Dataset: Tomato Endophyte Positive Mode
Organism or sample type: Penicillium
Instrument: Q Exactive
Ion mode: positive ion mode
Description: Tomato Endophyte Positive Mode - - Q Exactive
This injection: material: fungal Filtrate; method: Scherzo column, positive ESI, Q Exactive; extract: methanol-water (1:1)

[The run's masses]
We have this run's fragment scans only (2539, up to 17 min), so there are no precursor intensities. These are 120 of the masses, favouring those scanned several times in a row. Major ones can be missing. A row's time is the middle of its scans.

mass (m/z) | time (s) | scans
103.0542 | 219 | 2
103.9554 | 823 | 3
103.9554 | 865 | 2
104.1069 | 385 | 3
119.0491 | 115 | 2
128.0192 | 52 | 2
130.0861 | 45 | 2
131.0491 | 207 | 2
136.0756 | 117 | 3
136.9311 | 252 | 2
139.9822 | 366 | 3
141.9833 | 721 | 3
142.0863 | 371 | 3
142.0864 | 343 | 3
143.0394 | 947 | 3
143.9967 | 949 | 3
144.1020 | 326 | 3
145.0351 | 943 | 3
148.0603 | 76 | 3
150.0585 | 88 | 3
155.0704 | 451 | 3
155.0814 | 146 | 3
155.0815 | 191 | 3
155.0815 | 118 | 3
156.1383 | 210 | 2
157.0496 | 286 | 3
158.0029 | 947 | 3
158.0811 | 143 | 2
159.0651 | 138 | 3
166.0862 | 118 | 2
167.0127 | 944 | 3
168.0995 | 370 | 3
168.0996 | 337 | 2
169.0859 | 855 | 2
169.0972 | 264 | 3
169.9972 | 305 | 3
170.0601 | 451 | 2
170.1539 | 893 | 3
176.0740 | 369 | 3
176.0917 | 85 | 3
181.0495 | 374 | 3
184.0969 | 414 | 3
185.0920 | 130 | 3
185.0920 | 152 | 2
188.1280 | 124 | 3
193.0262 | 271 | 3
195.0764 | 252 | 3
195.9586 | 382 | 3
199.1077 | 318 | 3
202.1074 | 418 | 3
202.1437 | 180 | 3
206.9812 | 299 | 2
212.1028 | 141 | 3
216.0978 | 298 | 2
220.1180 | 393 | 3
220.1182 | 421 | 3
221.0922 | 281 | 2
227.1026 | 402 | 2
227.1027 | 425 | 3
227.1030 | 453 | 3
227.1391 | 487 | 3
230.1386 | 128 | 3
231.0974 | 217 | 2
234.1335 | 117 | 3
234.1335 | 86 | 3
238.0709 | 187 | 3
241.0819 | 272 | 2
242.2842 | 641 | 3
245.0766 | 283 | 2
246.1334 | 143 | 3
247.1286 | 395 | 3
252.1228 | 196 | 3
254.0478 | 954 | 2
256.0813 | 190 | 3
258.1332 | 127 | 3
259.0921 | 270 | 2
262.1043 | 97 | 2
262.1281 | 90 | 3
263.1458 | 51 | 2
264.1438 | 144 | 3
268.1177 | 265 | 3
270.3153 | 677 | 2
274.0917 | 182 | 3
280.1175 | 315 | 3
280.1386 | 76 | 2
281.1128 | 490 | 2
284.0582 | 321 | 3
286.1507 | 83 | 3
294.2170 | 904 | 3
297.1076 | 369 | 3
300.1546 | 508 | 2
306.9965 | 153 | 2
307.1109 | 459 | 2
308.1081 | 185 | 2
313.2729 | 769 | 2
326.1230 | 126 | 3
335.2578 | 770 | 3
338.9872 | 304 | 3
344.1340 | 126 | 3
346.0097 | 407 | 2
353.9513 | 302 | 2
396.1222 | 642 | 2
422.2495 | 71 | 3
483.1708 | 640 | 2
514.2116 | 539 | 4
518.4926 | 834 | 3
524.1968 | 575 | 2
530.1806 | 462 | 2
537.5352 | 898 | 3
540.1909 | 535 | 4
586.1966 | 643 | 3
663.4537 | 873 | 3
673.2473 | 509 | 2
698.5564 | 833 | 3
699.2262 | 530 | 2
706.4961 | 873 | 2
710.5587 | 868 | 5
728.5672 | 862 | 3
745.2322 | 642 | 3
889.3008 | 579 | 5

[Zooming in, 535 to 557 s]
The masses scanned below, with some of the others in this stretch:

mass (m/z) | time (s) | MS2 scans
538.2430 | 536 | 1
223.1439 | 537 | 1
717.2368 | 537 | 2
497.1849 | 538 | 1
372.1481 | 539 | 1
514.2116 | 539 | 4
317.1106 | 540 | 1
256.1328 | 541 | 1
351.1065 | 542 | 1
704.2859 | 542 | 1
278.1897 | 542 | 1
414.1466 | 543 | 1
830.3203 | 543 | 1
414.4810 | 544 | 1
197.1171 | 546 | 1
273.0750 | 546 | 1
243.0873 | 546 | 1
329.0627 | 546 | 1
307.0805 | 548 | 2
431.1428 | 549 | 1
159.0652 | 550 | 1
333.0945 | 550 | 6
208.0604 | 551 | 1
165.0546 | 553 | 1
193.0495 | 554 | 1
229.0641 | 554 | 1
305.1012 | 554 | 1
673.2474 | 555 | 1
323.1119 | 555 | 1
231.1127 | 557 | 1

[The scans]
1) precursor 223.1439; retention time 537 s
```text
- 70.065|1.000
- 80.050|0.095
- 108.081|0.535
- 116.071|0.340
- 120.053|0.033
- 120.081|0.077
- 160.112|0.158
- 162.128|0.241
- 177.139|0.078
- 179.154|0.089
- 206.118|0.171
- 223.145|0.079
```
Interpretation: Composition C12H19N2O2+; not identified further. Likely class: Carboxylic acids and derivatives.
Fragment ions:
- 223.145 C12H19N2O2+ precursor
- 206.118 C12H16NO2+
- 179.154 C11H19N2+
- 177.139 C11H17N2+
- 162.128 C11H16N+
- 160.112 C11H14N+
- 120.081 C8H10N+
- 116.071 C5H10NO2+
- 108.081 C7H10N+
- 80.050 C5H6N+
- 70.065 C4H8N+

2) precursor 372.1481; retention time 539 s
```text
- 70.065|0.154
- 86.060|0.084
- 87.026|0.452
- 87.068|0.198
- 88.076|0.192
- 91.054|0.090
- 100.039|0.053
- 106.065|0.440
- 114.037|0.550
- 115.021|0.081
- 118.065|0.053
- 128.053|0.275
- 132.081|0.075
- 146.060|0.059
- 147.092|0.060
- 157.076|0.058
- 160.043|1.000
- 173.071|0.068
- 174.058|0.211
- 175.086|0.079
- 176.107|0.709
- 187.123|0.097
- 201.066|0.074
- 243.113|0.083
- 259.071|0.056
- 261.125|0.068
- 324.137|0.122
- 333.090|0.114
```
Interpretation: By mass alone: 157.076 C10H9N2+, 147.092 C9H11N2+, 132.081 C9H10N+, 118.065 C8H8N+, 106.065 C7H8N+, 100.039 C4H6NO2+, 91.054 C7H7+, 88.076 C4H10NO+, 86.060 C4H8NO+, 70.065 C4H8N+. Ranked ion formulas (unconfirmed): C17H26NO6S+ 0.11. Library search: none.

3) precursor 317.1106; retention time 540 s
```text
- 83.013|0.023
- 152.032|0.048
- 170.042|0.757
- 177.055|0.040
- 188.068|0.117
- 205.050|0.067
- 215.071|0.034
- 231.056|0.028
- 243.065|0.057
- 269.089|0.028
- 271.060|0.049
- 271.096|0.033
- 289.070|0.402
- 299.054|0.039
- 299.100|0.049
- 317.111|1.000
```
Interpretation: Likely formula C14H18N2O5 ([M+Na]+, ion C14H18N2NaO5+).
Structure candidates for C14H18N2O5 [M+Na]+, most likely first:
- CC(=O)NC(CO)C(=O)NC(Cc1ccccc1)C(=O)O, p=43%
- Glutamylphenylalanine, NC(CCC(=O)NC(Cc1ccccc1)C(=O)O)C(=O)O, p=4%
- not listed, p=53%
Fragment ions:
- 317.111 C14H18N2NaO5+ precursor
- 299.100 C14H16N2NaO4+
- 243.065 C14H11O4+
- 215.071 C13H11O3+
- 205.050 C11H9O4+
- 188.068 C9H11NNaO2+
- 177.055 C10H9O3+
- 170.042 C5H9NNaO4+
- 152.032 C5H7NNaO3+

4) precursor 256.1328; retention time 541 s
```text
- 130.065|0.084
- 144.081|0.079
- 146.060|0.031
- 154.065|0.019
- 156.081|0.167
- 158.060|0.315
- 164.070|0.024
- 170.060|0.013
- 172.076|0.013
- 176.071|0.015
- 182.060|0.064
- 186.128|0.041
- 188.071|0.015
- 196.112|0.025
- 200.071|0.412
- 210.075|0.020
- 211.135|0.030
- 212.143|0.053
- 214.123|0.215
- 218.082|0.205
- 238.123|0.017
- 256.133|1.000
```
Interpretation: Composition C16H18NO2+; not identified further.
Structure candidates for C16H17NO2 [M+H]+, most likely first:
- 3-acetonylidene-7-prenylindolin-2-one, CC(=O)C=C1C(=O)Nc2c(CC=C(C)C)cccc21, p=8%
- 3-[7-(3-methylbut-2-enyl)-1H-indol-3-yl]prop-2-enoic acid, CC(C)=CCc1cccc2c(C=CC(=O)O)c[nH]c12, p=5%
- not listed, p=87%
Fragment ions:
- 256.133 C16H18NO2+ precursor
- 238.123 C16H16NO+
- 214.123 C14H16NO+
- 212.143 C15H18N+
- 200.071 C12H10NO2+
- 196.112 C14H14N+
- 186.128 C13H16N+
- 182.060 C12H8NO+
- 164.070 C9H10NO2+
- 158.060 C10H8NO+
- 156.081 C11H10N+
- 154.065 C11H8N+
- 146.060 C9H8NO+
- 144.081 C10H10N+
- 130.065 C9H8N+

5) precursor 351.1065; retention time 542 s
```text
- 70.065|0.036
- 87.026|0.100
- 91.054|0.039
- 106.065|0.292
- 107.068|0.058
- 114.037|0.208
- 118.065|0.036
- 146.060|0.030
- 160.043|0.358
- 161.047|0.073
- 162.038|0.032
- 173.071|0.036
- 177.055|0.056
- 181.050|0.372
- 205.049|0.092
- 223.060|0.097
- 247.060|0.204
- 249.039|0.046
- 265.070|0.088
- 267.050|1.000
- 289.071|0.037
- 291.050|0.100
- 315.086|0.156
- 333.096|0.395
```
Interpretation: Best ion formula, uncertain: C17H19O8+.
Fragment ions:
- 333.096 C17H17O7+
- 315.086 C17H15O6+
- 291.050 C14H11O7+
- 267.050 C12H11O7+
- 265.070 C13H13O6+
- 249.039 C12H9O6+
- 247.060 C13H11O5+
- 223.060 C11H11O5+
- 205.049 C11H9O4+
- 181.050 C9H9O4+
- 177.055 C10H9O3+

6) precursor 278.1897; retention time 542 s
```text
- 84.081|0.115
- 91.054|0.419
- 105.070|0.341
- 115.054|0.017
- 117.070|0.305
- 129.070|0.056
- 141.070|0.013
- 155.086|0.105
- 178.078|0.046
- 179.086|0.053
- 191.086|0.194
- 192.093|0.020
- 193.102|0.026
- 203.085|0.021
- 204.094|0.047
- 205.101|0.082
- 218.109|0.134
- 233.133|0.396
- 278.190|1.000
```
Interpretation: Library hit: Amitriptyline; C20H23N; [M+H]+; CN(C)CCC=C1c2ccccc2CCc2ccccc21.
Fragment ions:
- 278.190 C20H24N+ precursor
- 233.133 C18H17+
- 218.109 C17H14+•
- 205.101 C16H13+
- 204.094 C16H12+•
- 193.102 C15H13+
- 191.086 C15H11+
- 179.086 C14H11+
- 178.078 C14H10+•
- 155.086 C12H11+
- 141.070 C11H9+
- 129.070 C10H9+
- 117.070 C9H9+
- 115.054 C9H7+
- 105.070 C8H9+
- 91.054 C7H7+ benzyl/tropylium
- 84.081 C5H10N+

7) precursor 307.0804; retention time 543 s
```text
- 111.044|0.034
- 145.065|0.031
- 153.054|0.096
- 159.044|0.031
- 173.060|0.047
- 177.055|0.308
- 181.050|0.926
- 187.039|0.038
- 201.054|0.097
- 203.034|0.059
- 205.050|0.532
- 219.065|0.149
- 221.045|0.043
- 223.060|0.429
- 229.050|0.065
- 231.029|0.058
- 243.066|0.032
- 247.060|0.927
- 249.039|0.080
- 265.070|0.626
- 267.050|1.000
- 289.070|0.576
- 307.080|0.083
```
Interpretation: Best ion formula, uncertain: C15H15O7+.
Structure candidates for C15H14O7 [M+H]+, most likely first:
- COC1CC(c2c(O)cc3cc(C)oc(=O)c3c2O)OC1=O, p=33%
- not listed, p=67%
Fragment ions:
- 307.080 C15H15O7+ precursor
- 289.070 C15H13O6+
- 267.050 C12H11O7+
- 265.070 C13H13O6+
- 249.039 C12H9O6+
- 247.060 C13H11O5+
- 231.029 C12H7O5+
- 229.050 C13H9O4+
- 223.060 C11H11O5+
- 221.045 C11H9O5+
- 219.065 C12H11O4+
- 205.050 C11H9O4+
- 203.034 C11H7O4+
- 201.054 C12H9O3+
- 181.050 C9H9O4+
- 177.055 C10H9O3+
- 173.060 C11H9O2+
- 153.054 C8H9O3+

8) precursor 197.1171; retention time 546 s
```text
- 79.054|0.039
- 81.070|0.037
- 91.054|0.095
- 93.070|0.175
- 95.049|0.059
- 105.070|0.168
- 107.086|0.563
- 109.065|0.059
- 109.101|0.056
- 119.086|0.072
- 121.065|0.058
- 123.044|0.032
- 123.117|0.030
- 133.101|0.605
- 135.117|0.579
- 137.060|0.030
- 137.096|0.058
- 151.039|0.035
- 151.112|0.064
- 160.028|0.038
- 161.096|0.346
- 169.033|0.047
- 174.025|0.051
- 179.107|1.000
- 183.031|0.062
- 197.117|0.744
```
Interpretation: Putatively Loliolide (C11H16O3, [M+H]+): CC1(C)CC(O)CC2(C)OC(=O)C=C12.
Fragment ions:
- 197.117 C11H17O3+ precursor
- 179.107 C11H15O2+
- 161.096 C11H13O+
- 151.112 C10H15O+
- 137.096 C9H13O+
- 137.060 C8H9O2+
- 135.117 C10H15+
- 133.101 C10H13+
- 123.117 C9H15+
- 123.044 C7H7O2+
- 121.065 C8H9O+
- 119.086 C9H11+
- 109.101 C8H13+
- 109.065 C7H9O+
- 107.086 C8H11+
- 105.070 C8H9+
- 95.049 C6H7O+
- 93.070 C7H9+
- 91.054 C7H7+
- 81.070 C6H9+
- 79.054 C6H7+

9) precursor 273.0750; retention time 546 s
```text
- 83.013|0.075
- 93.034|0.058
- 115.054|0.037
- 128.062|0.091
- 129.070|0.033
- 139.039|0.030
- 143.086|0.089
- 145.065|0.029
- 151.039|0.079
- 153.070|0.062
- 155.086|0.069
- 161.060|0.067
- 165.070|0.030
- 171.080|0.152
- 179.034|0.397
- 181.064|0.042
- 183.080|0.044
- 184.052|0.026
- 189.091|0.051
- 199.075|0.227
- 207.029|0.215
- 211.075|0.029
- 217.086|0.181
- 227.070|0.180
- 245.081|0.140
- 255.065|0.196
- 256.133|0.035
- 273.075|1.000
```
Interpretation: Composition C15H13O5+; not identified further.
Structure candidates for C15H12O5 [M+H]+, most likely first:
- Cc1c(-c2cc3cccc(O)c3o2)oc(=O)c(C)c1O, p=7%
- Cc1c(-c2cc3cc(O)ccc3o2)oc(=O)c(C)c1O, p=5%
- CC1=C2C(COC3=CC=C4C=CC(=O)OC4C32)OC1=O, p=4%
- Cc1c(-c2cc3ccc(O)cc3o2)oc(=O)c(C)c1O, p=4%
- not listed, p=80%
Fragment ions:
- 273.075 C15H13O5+ precursor
- 255.065 C15H11O4+
- 245.081 C14H13O4+
- 227.070 C14H11O3+
- 217.086 C13H13O3+
- 211.075 C14H11O2+
- 207.029 C10H7O5+
- 199.075 C13H11O2+
- 189.091 C12H13O2+
- 183.080 C13H11O+
- 181.064 C13H9O+
- 179.034 C9H7O4+
- 171.080 C12H11O+
- 165.070 C13H9+
- 161.060 C10H9O2+
- 155.086 C12H11+
- 153.070 C12H9+
- 151.039 C8H7O3+
- 145.065 C10H9O+
- 143.086 C11H11+
- 139.039 C7H7O3+
- 129.070 C10H9+
- 128.062 C10H8+•
- 115.054 C9H7+
- 93.034 C6H5O+
- 83.013 C4H3O2+

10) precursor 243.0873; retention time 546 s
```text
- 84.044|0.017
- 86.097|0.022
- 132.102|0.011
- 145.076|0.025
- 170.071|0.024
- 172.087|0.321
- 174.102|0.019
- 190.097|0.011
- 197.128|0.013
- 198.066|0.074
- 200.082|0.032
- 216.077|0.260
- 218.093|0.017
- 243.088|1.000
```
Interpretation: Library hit: lumichrome; C12H10N4O2; [M+H]+; Cc1cc2nc3nc(O)nc(O)c3nc2cc1C.
Fragment ions:
- 243.088 C12H11N4O2+ precursor
- 216.077 C11H10N3O2+
- 200.082 C11H10N3O+
- 198.066 C11H8N3O+
- 172.087 C10H10N3+
- 170.071 C10H8N3+
- 145.076 C9H9N2+

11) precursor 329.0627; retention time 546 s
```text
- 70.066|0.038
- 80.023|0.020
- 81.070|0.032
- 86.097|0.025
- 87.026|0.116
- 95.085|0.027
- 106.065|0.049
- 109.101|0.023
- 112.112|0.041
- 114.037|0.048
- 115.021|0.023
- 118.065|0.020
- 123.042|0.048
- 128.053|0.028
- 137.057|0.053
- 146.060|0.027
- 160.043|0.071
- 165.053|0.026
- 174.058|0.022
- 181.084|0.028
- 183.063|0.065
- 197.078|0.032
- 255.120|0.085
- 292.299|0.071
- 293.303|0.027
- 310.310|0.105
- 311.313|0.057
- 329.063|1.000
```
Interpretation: By mass alone: 118.065 C8H8N+, 112.112 C7H14N+, 109.101 C8H13+, 106.065 C7H8N+, 95.085 C7H11+, 86.097 C5H12N+, 81.070 C6H9+, 70.066 C4H8N+. No formula scored well. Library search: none.

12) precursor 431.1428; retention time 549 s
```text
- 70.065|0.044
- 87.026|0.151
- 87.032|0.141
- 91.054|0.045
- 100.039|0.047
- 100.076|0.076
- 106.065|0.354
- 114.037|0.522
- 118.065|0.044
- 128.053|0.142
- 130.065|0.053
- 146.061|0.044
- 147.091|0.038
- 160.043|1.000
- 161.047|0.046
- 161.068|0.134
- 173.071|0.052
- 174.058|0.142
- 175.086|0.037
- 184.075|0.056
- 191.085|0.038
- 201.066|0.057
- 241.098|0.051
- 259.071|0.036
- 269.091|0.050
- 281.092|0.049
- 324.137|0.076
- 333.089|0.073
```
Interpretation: By mass alone: 130.065 C9H8N+, 106.065 C7H8N+, 100.076 C5H10NO+. Ranked ion formulas (unconfirmed): C25H23N2O3S+ 0.10. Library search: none.

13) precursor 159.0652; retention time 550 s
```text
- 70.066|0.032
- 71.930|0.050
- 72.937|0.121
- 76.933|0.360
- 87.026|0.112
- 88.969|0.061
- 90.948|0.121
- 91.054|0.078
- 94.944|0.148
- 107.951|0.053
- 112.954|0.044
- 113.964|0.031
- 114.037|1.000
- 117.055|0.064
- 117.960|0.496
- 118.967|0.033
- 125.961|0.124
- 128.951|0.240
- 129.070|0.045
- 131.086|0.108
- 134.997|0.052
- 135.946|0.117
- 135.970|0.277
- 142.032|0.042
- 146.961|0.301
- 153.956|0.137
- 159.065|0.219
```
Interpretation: Best ion formula, uncertain: C7H11O4+. This spectrum alone may not be enough to confirm it. Much of the strong signal is not assigned to this ion.

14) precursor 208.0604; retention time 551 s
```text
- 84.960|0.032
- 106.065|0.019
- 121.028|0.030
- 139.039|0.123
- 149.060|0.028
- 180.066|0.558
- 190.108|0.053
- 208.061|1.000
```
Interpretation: Composition C10H10NO4+; not identified further.
Fragment ions:
- 208.061 C10H10NO4+ precursor
- 180.066 C9H10NO3+
- 149.060 C9H9O2+
- 139.039 C7H7O3+
- 121.028 C7H5O2+

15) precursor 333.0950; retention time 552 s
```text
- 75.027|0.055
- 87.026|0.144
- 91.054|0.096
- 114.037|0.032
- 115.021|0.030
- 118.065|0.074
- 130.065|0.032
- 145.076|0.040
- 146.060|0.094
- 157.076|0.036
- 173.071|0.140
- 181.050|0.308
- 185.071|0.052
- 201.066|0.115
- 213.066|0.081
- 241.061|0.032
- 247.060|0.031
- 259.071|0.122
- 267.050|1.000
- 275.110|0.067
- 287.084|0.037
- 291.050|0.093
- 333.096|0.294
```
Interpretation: By mass alone: 118.065 C8H8N+, 91.054 C7H7+. No formula scored well. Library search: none.

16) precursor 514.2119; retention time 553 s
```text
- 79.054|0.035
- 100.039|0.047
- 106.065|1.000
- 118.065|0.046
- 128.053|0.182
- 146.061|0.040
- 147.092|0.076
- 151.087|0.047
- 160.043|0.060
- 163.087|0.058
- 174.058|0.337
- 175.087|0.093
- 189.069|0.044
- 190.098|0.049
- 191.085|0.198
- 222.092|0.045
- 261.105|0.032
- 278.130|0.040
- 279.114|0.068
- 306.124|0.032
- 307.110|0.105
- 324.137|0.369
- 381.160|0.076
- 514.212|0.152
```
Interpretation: Likely formula C25H31N5O5S ([M+H]+, ion C25H32N5O5S+).
Structure candidates for C25H31N5O5S [M+H]+, most likely first:
- CC1(C)SC(CNC(=O)C(NC(=O)CNC(=O)C(N)c2ccccc2)c2ccccc2)NC1C(=O)O (in silico), p=11%
- not listed, p=89%
Fragment ions:
- 514.212 C25H32N5O5S+ precursor
- 381.160 C17H25N4O4S+
- 307.110 C15H19N2O3S+
- 190.098 C10H12N3O+
- 175.087 C10H11N2O+
- 174.058 C7H12NO2S+
- 163.087 C9H11N2O+
- 160.043 C6H10NO2S+
- 151.087 C8H11N2O+
- 147.092 C9H11N2+
- 128.053 C6H10NS+
- 118.065 C8H8N+
- 106.065 C7H8N+
- 100.039 C4H6NO2+

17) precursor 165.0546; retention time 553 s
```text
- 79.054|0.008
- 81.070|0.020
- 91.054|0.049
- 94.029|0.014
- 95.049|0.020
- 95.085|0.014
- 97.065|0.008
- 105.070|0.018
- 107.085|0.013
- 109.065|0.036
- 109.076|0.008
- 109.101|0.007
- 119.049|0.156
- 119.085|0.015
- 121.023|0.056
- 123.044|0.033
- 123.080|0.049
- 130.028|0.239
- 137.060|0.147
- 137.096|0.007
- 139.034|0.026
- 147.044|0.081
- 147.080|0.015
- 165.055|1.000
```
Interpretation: Composition C9H9O3+; not identified further.
Fragment ions:
- 165.055 C9H9O3+ precursor
- 147.044 C9H7O2+
- 137.060 C8H9O2+
- 123.044 C7H7O2+
- 119.049 C8H7O+
- 109.065 C7H9O+
- 95.049 C6H7O+
- 91.054 C7H7+
- 81.070 C6H9+

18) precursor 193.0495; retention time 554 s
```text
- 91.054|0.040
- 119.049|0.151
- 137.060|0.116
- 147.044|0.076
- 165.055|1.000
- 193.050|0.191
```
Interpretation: Composition C10H9O4+; not identified further.
Fragment ions:
- 193.050 C10H9O4+ precursor
- 165.055 C9H9O3+
- 147.044 C9H7O2+
- 137.060 C8H9O2+
- 119.049 C8H7O+

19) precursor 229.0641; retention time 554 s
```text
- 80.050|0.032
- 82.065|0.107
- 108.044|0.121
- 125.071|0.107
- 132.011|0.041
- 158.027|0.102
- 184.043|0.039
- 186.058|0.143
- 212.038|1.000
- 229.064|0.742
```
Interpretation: Composition C9H13N2O3S+; not identified further.
Fragment ions:
- 229.064 C9H13N2O3S+ precursor
- 212.038 C9H10NO3S+
- 186.058 C8H12NO2S+
- 158.027 C6H8NO2S+
- 132.011 C4H6NO2S+
- 125.071 C6H9N2O+
- 108.044 C6H6NO+
- 82.065 C5H8N+

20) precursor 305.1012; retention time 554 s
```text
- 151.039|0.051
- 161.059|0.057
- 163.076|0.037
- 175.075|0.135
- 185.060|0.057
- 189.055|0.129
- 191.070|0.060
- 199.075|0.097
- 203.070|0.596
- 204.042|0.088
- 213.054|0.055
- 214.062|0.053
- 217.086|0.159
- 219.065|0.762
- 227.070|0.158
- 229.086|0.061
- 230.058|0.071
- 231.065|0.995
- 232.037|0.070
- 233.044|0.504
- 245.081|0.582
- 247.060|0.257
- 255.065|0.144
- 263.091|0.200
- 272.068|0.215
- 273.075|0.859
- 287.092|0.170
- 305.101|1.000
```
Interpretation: Best ion formula, uncertain: C16H17O6+.
Fragment ions:
- 305.101 C16H17O6+ precursor
- 287.092 C16H15O5+
- 273.075 C15H13O5+
- 272.068 C15H12O5+•
- 263.091 C14H15O5+
- 255.065 C15H11O4+
- 247.060 C13H11O5+
- 245.081 C14H13O4+
- 233.044 C12H9O5+
- 231.065 C13H11O4+
- 229.086 C14H13O3+
- 227.070 C14H11O3+
- 219.065 C12H11O4+
- 217.086 C13H13O3+
- 213.054 C13H9O3+
- 203.070 C12H11O3+
- 199.075 C13H11O2+
- 191.070 C11H11O3+
- 189.055 C11H9O3+
- 185.060 C12H9O2+
- 175.075 C11H11O2+
- 161.059 C10H9O2+
- 151.039 C8H7O3+

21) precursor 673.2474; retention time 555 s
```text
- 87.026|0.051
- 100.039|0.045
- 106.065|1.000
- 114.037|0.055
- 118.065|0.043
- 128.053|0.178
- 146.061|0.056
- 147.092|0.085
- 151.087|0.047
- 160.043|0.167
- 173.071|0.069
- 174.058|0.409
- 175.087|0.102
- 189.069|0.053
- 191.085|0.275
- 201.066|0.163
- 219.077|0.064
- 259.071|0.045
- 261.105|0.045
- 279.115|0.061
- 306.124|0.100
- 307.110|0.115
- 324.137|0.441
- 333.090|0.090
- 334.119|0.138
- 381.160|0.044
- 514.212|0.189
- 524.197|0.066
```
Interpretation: [M+H]+ of C31H40N6O7S2; a weak lead is CC1(C)SC(CNC(=O)C(NC(=O)C(NC(=O)C(N)c2ccccc2)C2NC(C(=O)O)C(C)(C)S2)c2ccccc2)NC1C(=O)O or something close to it.
Structure candidates for C31H40N6O7S2 [M+H]+, most likely first:
- CC1(C)SC(CNC(=O)C(NC(=O)C(NC(=O)C(N)c2ccccc2)C2NC(C(=O)O)C(C)(C)S2)c2ccccc2)NC1C(=O)O, p=41%
- not listed, p=59%
Fragment ions:
- 524.197 C26H30N5O5S+
- 514.212 C25H32N5O5S+
- 261.105 C14H17N2OS+
- 219.077 C11H11N2O3+
- 175.087 C10H11N2O+
- 174.058 C7H12NO2S+
- 173.071 C10H9N2O+
- 160.043 C6H10NO2S+
- 151.087 C8H11N2O+
- 147.092 C9H11N2+
- 146.061 C9H8NO+
- 128.053 C6H10NS+
- 118.065 C8H8N+
- 114.037 C5H8NS+
- 106.065 C7H8N+
- 100.039 C4H6NO2+
- 87.026 C4H7S+

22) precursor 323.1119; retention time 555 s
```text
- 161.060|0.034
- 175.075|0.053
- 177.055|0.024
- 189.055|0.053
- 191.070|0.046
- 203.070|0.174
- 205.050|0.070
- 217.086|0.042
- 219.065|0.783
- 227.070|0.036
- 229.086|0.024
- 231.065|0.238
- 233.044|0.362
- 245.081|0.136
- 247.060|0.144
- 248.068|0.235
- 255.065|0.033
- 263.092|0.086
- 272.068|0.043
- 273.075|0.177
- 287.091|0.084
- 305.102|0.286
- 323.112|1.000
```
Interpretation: Composition C16H19O7+; not identified further.
Fragment ions:
- 323.112 C16H19O7+ precursor
- 305.102 C16H17O6+
- 287.091 C16H15O5+
- 273.075 C15H13O5+
- 263.092 C14H15O5+
- 255.065 C15H11O4+
- 248.068 C13H12O5+•
- 247.060 C13H11O5+
- 245.081 C14H13O4+
- 233.044 C12H9O5+
- 231.065 C13H11O4+
- 227.070 C14H11O3+
- 219.065 C12H11O4+
- 217.086 C13H13O3+
- 205.050 C11H9O4+
- 203.070 C12H11O3+
- 191.070 C11H11O3+
- 189.055 C11H9O3+
- 175.075 C11H11O2+
- 161.060 C10H9O2+

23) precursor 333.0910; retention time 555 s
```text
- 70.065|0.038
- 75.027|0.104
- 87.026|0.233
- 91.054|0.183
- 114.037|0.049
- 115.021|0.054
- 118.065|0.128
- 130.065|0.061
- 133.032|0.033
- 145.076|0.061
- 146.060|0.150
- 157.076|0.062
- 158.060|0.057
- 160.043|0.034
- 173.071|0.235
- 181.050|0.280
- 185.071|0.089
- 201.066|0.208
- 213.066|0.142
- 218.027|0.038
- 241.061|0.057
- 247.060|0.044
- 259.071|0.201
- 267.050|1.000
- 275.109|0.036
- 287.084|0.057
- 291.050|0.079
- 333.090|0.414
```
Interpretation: Probably not a sample metabolite as such: calcium adduct ion, CaC6H21N4O9+.

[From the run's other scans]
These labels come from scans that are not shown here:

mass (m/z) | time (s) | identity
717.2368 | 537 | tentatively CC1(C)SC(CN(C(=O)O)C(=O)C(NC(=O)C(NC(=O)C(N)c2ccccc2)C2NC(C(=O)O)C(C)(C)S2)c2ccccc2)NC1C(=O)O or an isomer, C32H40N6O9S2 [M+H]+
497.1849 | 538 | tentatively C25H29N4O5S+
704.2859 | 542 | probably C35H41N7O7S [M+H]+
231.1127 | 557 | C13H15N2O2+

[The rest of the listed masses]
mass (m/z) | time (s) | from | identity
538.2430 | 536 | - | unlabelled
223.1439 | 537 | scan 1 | C12H19N2O2+
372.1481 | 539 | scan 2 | unlabelled
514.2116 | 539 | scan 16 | probably C25H31N5O5S [M+H]+
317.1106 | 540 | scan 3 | probably C14H18N2O5 [M+Na]+
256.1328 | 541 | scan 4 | C16H18NO2+
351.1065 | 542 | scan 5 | tentatively C17H19O8+
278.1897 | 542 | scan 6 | putatively Amitriptyline, C20H23N [M+H]+
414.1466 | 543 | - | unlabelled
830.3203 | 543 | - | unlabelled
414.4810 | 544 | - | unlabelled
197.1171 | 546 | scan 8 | putatively Loliolide, C11H16O3 [M+H]+
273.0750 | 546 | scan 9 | C15H13O5+
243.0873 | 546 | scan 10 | putatively lumichrome, C12H10N4O2 [M+H]+
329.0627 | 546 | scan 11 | unlabelled
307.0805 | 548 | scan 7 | tentatively C15H15O7+
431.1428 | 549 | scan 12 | unlabelled
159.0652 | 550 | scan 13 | tentatively C7H11O4+ (the spectrum may be mixed)
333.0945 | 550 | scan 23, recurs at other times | probably a calcium adduct ion (perhaps background, or a peak's tail)
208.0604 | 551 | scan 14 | C10H10NO4+
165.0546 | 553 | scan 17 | C9H9O3+
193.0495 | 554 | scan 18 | C10H9O4+
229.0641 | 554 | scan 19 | C9H13N2O3S+
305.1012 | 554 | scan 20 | tentatively C16H17O6+
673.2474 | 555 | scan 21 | tentatively CC1(C)SC(CNC(=O)C(NC(=O)C(NC(=O)C(N)c2ccccc2)C2NC(C(=O)O)C(C)(C)S2)c2ccccc2)NC1C(=O)O or an isomer, C31H40N6O7S2 [M+H]+
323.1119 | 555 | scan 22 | C16H19O7+